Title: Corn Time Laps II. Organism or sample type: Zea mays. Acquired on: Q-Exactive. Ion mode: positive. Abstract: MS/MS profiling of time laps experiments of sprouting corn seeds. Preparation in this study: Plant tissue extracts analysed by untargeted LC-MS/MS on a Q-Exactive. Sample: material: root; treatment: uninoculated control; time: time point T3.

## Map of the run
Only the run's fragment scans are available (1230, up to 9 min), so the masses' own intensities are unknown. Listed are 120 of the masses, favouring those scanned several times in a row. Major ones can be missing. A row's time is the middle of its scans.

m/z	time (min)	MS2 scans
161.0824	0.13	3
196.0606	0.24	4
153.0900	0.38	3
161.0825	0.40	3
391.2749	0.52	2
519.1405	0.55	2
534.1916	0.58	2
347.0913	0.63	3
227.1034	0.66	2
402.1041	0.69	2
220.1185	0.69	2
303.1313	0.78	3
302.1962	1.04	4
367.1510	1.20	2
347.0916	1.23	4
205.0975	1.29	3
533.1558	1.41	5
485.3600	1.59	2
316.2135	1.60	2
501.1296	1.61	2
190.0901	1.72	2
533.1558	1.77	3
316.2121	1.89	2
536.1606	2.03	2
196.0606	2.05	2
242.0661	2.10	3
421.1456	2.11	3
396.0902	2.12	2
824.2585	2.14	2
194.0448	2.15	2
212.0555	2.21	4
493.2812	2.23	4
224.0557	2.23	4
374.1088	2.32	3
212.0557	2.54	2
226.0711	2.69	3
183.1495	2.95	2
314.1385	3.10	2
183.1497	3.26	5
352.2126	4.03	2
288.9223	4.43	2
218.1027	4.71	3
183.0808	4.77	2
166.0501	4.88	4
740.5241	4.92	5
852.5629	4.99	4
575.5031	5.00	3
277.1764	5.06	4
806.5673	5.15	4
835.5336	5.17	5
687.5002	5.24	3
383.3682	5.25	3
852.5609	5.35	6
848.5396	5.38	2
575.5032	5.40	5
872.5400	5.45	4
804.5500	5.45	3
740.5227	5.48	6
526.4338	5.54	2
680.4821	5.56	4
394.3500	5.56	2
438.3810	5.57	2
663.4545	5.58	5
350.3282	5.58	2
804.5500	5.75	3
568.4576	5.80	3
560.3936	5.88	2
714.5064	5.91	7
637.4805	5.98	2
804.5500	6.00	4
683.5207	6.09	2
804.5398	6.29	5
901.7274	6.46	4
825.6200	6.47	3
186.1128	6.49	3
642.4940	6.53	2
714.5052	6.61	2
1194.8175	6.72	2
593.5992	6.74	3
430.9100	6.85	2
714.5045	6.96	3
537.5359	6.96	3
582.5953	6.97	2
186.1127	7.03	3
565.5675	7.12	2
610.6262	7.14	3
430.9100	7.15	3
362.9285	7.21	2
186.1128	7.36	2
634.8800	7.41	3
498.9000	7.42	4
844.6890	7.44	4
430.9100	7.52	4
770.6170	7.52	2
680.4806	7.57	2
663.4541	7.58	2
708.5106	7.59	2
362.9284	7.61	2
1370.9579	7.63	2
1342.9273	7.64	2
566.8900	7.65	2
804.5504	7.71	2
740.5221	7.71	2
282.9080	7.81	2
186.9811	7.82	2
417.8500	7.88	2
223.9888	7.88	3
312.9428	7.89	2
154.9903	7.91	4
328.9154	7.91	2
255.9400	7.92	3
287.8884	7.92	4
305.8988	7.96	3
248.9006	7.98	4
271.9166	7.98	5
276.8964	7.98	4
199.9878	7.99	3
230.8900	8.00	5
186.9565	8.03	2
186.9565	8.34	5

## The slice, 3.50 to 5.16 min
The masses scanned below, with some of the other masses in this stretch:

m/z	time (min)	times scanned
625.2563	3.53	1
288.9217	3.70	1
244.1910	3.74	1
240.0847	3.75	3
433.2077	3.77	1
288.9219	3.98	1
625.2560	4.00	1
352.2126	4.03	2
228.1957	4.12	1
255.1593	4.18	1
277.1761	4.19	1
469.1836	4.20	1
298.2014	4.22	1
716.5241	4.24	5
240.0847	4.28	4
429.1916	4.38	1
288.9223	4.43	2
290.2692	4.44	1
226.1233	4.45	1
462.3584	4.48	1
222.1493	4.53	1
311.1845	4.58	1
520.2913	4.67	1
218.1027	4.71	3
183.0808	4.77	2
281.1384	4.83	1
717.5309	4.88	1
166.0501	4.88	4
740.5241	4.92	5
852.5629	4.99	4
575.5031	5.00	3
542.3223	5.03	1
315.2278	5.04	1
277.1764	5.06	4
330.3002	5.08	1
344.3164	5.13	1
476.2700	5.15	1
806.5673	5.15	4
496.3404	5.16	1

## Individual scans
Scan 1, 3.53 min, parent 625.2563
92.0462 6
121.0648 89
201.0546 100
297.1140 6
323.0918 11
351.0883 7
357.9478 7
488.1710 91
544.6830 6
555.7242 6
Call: Ion C36H37N2O8+, likely [M+H]+ of C36H36N2O8; structure open.
Structure candidates for C36H36N2O8 [M+H]+, most likely first: Cannabisin D, COc1cc(C2c3cc(O)c(OC)cc3C=C(C(=O)NCCc3ccc(O)cc3)C2C(=O)NCCc2ccc(O)cc2)ccc1O (0.10); Grossamide or its isomer, COc1cc(C2Oc3c(OC)cc(C=CC(=O)NCCc4ccc(O)cc4)cc3C2C(=O)NCCc2ccc(O)cc2)ccc1O (0.09); Heliotropamide, COc1cc(C=C2C(=O)N(CCc3ccc(O)cc3)C(c3ccc(O)c(OC)c3)C2C(=O)NCCc2ccc(O)cc2)ccc1O (0.05); COc1cc(C=C(C(=O)NCCc2ccc(O)cc2)C(=Cc2ccc(O)c(OC)c2)C(=O)NCCc2ccc(O)cc2)ccc1O (0.05); COc1cc(C2c3cc(O)c(OC)cc3C(=CC(=O)NCCc3ccc(O)cc3)C2C(=O)NCCc2ccc(O)cc2)ccc1O (0.05); something else (0.66)
Assigned peaks: m/z 121.0648 C8H9O+; m/z 201.0546 C12H9O3+; m/z 297.1140 C18H17O4+; m/z 323.0918 C19H15O5+; m/z 351.0883 C20H15O6+; m/z 488.1710 C28H26NO7+ loss of C8H11NO

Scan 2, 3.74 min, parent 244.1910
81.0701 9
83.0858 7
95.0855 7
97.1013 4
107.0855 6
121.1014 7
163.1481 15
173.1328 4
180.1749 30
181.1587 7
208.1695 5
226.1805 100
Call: Ion C13H26NO3+, likely [M+H]+ of C13H25NO3; structure open. Class: Fatty Acyls.
Structure candidates for C13H25NO3 [M+H]+, most likely first: 13-amino-13-oxotridecanoic acid, NC(=O)CCCCCCCCCCCC(=O)O (in silico) (0.21); something else (0.79)
Assigned peaks: m/z 81.0701 C6H9+ loss of C7H17NO3; m/z 83.0858 C6H11+ loss of C7H15NO3; m/z 95.0855 C7H11+ loss of C6H15NO3; m/z 97.1013 C7H13+ loss of C6H13NO3; m/z 107.0855 C8H11+; m/z 121.1014 C9H13+; m/z 163.1481 C12H19+; m/z 173.1328 C13H17+; m/z 180.1749 C12H22N+ loss of CH2O2 + H2O; m/z 181.1587 C12H21O+ loss of CH5NO2; m/z 208.1695 C13H22NO+ loss of 2 H2O; m/z 226.1805 C13H24NO2+ loss of H2O

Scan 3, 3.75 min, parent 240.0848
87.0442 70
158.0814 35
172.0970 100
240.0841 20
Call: Ion C9H15NNaO5+, likely [M+Na]+ of C9H15NO5; structure open. Class: Carboxylic acids and derivatives. Another ion of the same compound would help confirm this.
Assigned peaks: m/z 87.0442 C4H7O2+ loss of C5H8NNaO3; m/z 158.0814 C7H12NO3+ loss of C2H3NaO2; m/z 172.0970 C8H14NO3+ loss of CHNaO2; m/z 240.0841 C9H15NNaO5+ precursor

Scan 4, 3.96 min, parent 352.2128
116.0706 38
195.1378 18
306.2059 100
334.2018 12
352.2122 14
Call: Ion C19H30NO5+, likely [M+H]+ of C19H29NO5; structure open.
Assigned peaks: m/z 116.0706 C5H10NO2+; m/z 195.1378 C12H19O2+ loss of C7H11NO3; m/z 306.2059 C18H28NO3+ loss of CH2O2; m/z 334.2018 C19H28NO4+ loss of H2O; m/z 352.2122 C19H30NO5+ precursor

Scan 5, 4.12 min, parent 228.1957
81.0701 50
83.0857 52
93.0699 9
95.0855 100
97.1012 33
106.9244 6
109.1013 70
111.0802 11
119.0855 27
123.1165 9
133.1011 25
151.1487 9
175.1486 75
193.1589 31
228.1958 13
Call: Ion formula C13H26NO2+; adduct and structure open. Class: Fatty Acyls.
Assigned peaks: m/z 81.0701 C6H9+ loss of C7H17NO2; m/z 83.0857 C6H11+ loss of C7H15NO2; m/z 93.0699 C7H9+; m/z 95.0855 C7H11+ loss of C6H15NO2; m/z 97.1012 C7H13+ loss of C6H13NO2; m/z 109.1013 C8H13+ loss of C5H13NO2; m/z 111.0802 C7H11O+ loss of C6H15NO; m/z 119.0855 C9H11+; m/z 123.1165 C9H15+ loss of C4H11NO2; m/z 133.1011 C10H13+; m/z 151.1487 C11H19+ loss of C2H7NO2; m/z 175.1486 C13H19+ loss of 2 H2O + NH3; m/z 193.1589 C13H21O+ loss of H2O + NH3; m/z 228.1958 C13H26NO2+ precursor

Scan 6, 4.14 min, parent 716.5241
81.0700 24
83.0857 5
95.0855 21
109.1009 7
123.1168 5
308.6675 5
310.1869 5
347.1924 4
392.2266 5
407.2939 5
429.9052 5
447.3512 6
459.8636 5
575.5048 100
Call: PE 34:2, C39H74NO8P, [M+H]+; phosphatidylethanolamine by its class-specific fragments. Sum composition; the individual chains are not resolved.
Assigned peaks: m/z 81.0700 C6H9+; m/z 83.0857 C6H11+; m/z 95.0855 C7H11+; m/z 109.1009 C8H13+; m/z 123.1168 C9H15+; m/z 407.2939 C21H44O5P+; m/z 575.5048 C37H67O4+ loss of C2H8NO4P

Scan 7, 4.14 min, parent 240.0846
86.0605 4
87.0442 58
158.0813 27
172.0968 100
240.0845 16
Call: Ion C9H15NNaO5+, likely [M+Na]+ of C9H15NO5; structure open. Class: Carboxylic acids and derivatives. Another ion of the same compound would help confirm this.
Assigned peaks: m/z 86.0605 C4H8NO+ loss of C5H7NaO4; m/z 87.0442 C4H7O2+ loss of C5H8NNaO3; m/z 158.0813 C7H12NO3+ loss of C2H3NaO2; m/z 172.0968 C8H14NO3+ loss of CHNaO2; m/z 240.0845 C9H15NNaO5+ precursor

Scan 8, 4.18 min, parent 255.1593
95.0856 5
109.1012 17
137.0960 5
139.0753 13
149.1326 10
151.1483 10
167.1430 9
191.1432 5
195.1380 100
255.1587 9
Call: Ion formula C14H23O4+; adduct and structure open.
Assigned peaks: m/z 95.0856 C7H11+ loss of C7H12O4; m/z 109.1012 C8H13+ loss of C6H10O4; m/z 137.0960 C9H13O+ loss of C5H10O3; m/z 139.0753 C8H11O2+ loss of C6H12O2; m/z 149.1326 C11H17+ loss of C3H6O4; m/z 151.1483 C11H19+ loss of C3H4O4; m/z 167.1430 C11H19O+ loss of C3H4O3; m/z 191.1432 C13H19O+ loss of CH2O2 + H2O; m/z 195.1380 C12H19O2+ loss of C2H4O2; m/z 255.1587 C14H23O4+ precursor

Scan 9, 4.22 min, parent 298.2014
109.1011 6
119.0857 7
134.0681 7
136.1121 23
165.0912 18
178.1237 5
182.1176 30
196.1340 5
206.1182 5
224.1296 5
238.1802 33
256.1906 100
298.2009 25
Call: Best ion formula, uncertain: C16H28NO4+.
Assigned peaks: m/z 109.1011 C8H13+ loss of C8H15NO4; m/z 119.0857 C9H11+ loss of C7H17NO4; m/z 136.1121 C9H14N+ loss of C7H14O4; m/z 165.0912 C10H13O2+ loss of C6H15NO2; m/z 178.1237 C11H16NO+ loss of C5H12O3; m/z 182.1176 C10H16NO2+ loss of C6H12O2; m/z 196.1340 C11H18NO2+ loss of C5H10O2; m/z 224.1296 C12H18NO3+ loss of C4H10O; m/z 238.1802 C14H24NO2+ loss of C2H4O2; m/z 256.1906 C14H26NO3+ loss of C2H2O; m/z 298.2009 C16H28NO4+ precursor

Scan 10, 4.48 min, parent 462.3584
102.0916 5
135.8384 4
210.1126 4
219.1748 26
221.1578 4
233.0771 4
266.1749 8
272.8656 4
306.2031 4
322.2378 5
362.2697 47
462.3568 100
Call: Ion C28H48NO4+, likely [M+H]+ of C28H47NO4; structure open.
Structure candidates for C28H47NO4 [M+H]+, most likely first: CC(C)(C)c1cc(CCC(=O)OCCN2C(C)(C)CC(O)CC2(C)C)cc(C(C)(C)C)c1O (in silico) (0.21); CC(C)(C)c1cc(CCC(=O)OC2CC(C)(C)N(CCO)C(C)(C)C2)cc(C(C)(C)C)c1O (0.04); CCCCc1cc(CCC(=O)OCCN2C(C)(C)CC(O)CC2(C)C)cc(CCCC)c1O (0.04); something else (0.71)
Assigned peaks: m/z 102.0916 C5H12NO+; m/z 210.1126 C11H16NO3+; m/z 219.1748 C15H23O+; m/z 266.1749 C15H24NO3+ loss of C13H24O; m/z 322.2378 C19H32NO3+ loss of C9H16O; m/z 362.2697 C22H36NO3+ loss of C6H12O; m/z 462.3568 C28H48NO4+ precursor

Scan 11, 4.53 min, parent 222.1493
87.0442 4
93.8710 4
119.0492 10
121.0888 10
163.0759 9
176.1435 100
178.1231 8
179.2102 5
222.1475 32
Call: Ion formula C13H20NO2+; adduct and structure open. Class: Carboxylic acids and derivatives.
Assigned peaks: m/z 87.0442 C4H7O2+ loss of C9H13N; m/z 119.0492 C8H7O+ loss of C5H13NO; m/z 121.0888 C8H11N+•; m/z 163.0759 C10H11O2+ loss of C3H9N; m/z 176.1435 C12H18N+ loss of CH2O2; m/z 178.1231 C11H16NO+ loss of C2H4O; m/z 222.1475 C13H20NO2+ precursor

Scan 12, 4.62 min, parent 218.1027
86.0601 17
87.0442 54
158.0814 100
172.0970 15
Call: Ion C9H16NO5+, likely [M+H]+ of C9H15NO5; structure open. Class: Carboxylic acids and derivatives.
Assigned peaks: m/z 86.0601 C4H8NO+ loss of C5H8O4; m/z 87.0442 C4H7O2+ loss of C5H9NO3; m/z 158.0814 C7H12NO3+ loss of C2H4O2; m/z 172.0970 C8H14NO3+ loss of CH2O2

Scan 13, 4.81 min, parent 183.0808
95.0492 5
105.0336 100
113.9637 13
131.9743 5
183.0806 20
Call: [M+H]+ of C13H10O: Benzophenone, O=C(c1ccccc1)c1ccccc1. Class: Benzene and substituted derivatives.
Structure candidates for C13H10O [M+H]+, most likely first: Benzophenone, O=C(c1ccccc1)c1ccccc1 (0.94); something else (0.06)
Assigned peaks: m/z 95.0492 C6H7O+ loss of C7H4; m/z 105.0336 C7H5O+ benzoyl; m/z 183.0806 C13H11O+ precursor

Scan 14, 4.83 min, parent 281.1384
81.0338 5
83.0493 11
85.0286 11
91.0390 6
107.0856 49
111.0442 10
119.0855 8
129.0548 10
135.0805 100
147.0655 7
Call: Ion formula C15H21O5+; adduct and structure open.
Structure candidates for C15H22O6 [M+H-H2O]+, most likely first: Cc1ccc(C2OC(CO)C(O)C(C(O)CO)O2)cc1C (0.09); Cc1ccc(C2OCC(O)C(C(O)C(O)CO)O2)c(C)c1 (0.05); something else (0.86)
Assigned peaks: m/z 81.0338 C5H5O+; m/z 83.0493 C5H7O+ loss of C10H14O4; m/z 85.0286 C4H5O2+ loss of C11H16O3; m/z 91.0390 C3H7O3+ loss of C12H14O2; m/z 107.0856 C8H11+ loss of C7H10O5; m/z 111.0442 C6H7O2+ loss of C9H14O3; m/z 119.0855 C9H11+ loss of C6H10O5; m/z 129.0548 C6H9O3+ loss of C9H12O2; m/z 135.0805 C9H11O+ loss of C6H10O4; m/z 147.0655 C6H11O4+ loss of C9H10O

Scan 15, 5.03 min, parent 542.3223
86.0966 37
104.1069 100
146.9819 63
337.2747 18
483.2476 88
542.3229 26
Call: Ion C26H50NNaO7P+, likely [M+Na]+ of C26H50NO7P; structure open. Class: Glycerophospholipids.
Assigned peaks: m/z 86.0966 C5H12N+; m/z 104.1069 C5H14NO+; m/z 146.9819 C2H5NaO4P+; m/z 337.2747 C21H37O3+; m/z 483.2476 C23H41NaO7P+ loss of C3H9N; m/z 542.3229 C26H50NNaO7P+ precursor

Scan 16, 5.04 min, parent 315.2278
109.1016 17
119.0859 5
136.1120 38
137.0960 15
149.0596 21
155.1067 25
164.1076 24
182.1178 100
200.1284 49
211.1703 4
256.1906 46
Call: Ion formula C16H31N2O4+; adduct and structure open.
Assigned peaks: m/z 109.1016 C8H13+; m/z 119.0859 C9H11+; m/z 136.1120 C9H14N+ loss of C7H17NO4; m/z 137.0960 C9H13O+ loss of C7H18N2O3; m/z 149.0596 C9H9O2+; m/z 155.1067 C9H15O2+ loss of C7H16N2O2; m/z 164.1076 C10H14NO+; m/z 182.1178 C10H16NO2+ loss of C6H15NO2; m/z 200.1284 C10H18NO3+ loss of C6H13NO; m/z 211.1703 C13H23O2+ loss of C3H8N2O2; m/z 256.1906 C14H26NO3+ loss of C2H5NO

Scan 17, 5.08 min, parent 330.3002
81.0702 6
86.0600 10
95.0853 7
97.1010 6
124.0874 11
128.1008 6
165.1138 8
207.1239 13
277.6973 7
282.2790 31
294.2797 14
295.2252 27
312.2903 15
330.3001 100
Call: Ion formula C19H40NO3+; adduct and structure open.
Assigned peaks: m/z 81.0702 C6H9+; m/z 86.0600 C4H8NO+; m/z 95.0853 C7H11+; m/z 97.1010 C7H13+; m/z 282.2790 C18H36NO+ loss of CH4O2; m/z 294.2797 C19H36NO+ loss of 2 H2O; m/z 312.2903 C19H38NO2+ loss of H2O; m/z 330.3001 C19H40NO3+ precursor

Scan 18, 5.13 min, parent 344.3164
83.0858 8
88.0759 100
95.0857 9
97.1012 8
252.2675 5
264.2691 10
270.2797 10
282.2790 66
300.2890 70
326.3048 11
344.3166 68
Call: Ion formula C20H42NO3+; adduct and structure open.
Assigned peaks: m/z 83.0858 C6H11+; m/z 88.0759 C4H10NO+; m/z 95.0857 C7H11+; m/z 97.1012 C7H13+; m/z 252.2675 C17H34N+ loss of C3H8O3; m/z 264.2691 C18H34N+; m/z 270.2797 C17H36NO+ loss of C3H6O2; m/z 282.2790 C18H36NO+ loss of C2H6O2; m/z 300.2890 C18H38NO2+ loss of C2H4O; m/z 326.3048 C20H40NO2+ loss of H2O; m/z 344.3166 C20H42NO3+ precursor

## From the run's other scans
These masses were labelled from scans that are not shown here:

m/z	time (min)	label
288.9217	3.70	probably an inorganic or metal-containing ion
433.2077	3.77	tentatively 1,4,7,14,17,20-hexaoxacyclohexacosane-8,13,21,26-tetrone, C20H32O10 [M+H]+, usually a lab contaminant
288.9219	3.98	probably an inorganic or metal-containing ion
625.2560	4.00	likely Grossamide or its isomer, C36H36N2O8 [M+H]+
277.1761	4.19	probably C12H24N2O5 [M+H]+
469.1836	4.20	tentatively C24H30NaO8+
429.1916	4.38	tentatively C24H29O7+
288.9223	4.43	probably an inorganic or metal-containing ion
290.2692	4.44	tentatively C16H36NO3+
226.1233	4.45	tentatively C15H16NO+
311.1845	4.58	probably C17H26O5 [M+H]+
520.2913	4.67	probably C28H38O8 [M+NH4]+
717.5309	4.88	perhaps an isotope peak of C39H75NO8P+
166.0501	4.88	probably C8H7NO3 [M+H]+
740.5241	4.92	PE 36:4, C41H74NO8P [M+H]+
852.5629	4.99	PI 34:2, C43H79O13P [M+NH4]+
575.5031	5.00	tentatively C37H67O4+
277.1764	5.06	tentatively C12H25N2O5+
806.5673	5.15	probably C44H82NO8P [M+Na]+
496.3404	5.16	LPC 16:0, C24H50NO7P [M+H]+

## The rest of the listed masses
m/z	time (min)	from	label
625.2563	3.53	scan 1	probably C36H36N2O8 [M+H]+
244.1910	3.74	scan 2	probably C13H25NO3 [M+H]+
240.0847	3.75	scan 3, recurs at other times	probably C9H15NO5 [M+Na]+ (perhaps background, or a peak's tail)
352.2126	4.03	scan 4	probably C19H29NO5 [M+H]+
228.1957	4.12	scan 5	C13H26NO2+
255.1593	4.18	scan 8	C14H23O4+
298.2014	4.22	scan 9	tentatively C16H28NO4+
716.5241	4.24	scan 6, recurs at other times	PE 34:2, C39H74NO8P [M+H]+ (perhaps background, or a peak's tail)
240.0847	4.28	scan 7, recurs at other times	probably C9H15NO5 [M+Na]+ (perhaps background, or a peak's tail)
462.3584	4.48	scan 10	probably C28H47NO4 [M+H]+
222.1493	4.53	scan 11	C13H20NO2+
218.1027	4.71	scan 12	probably C9H15NO5 [M+H]+
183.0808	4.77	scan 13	Benzophenone, C13H10O [M+H]+, usually a lab contaminant
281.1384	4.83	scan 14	C15H21O5+
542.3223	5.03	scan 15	probably C26H50NO7P [M+Na]+
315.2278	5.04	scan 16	C16H31N2O4+
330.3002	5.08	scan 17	C19H40NO3+
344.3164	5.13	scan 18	C20H42NO3+
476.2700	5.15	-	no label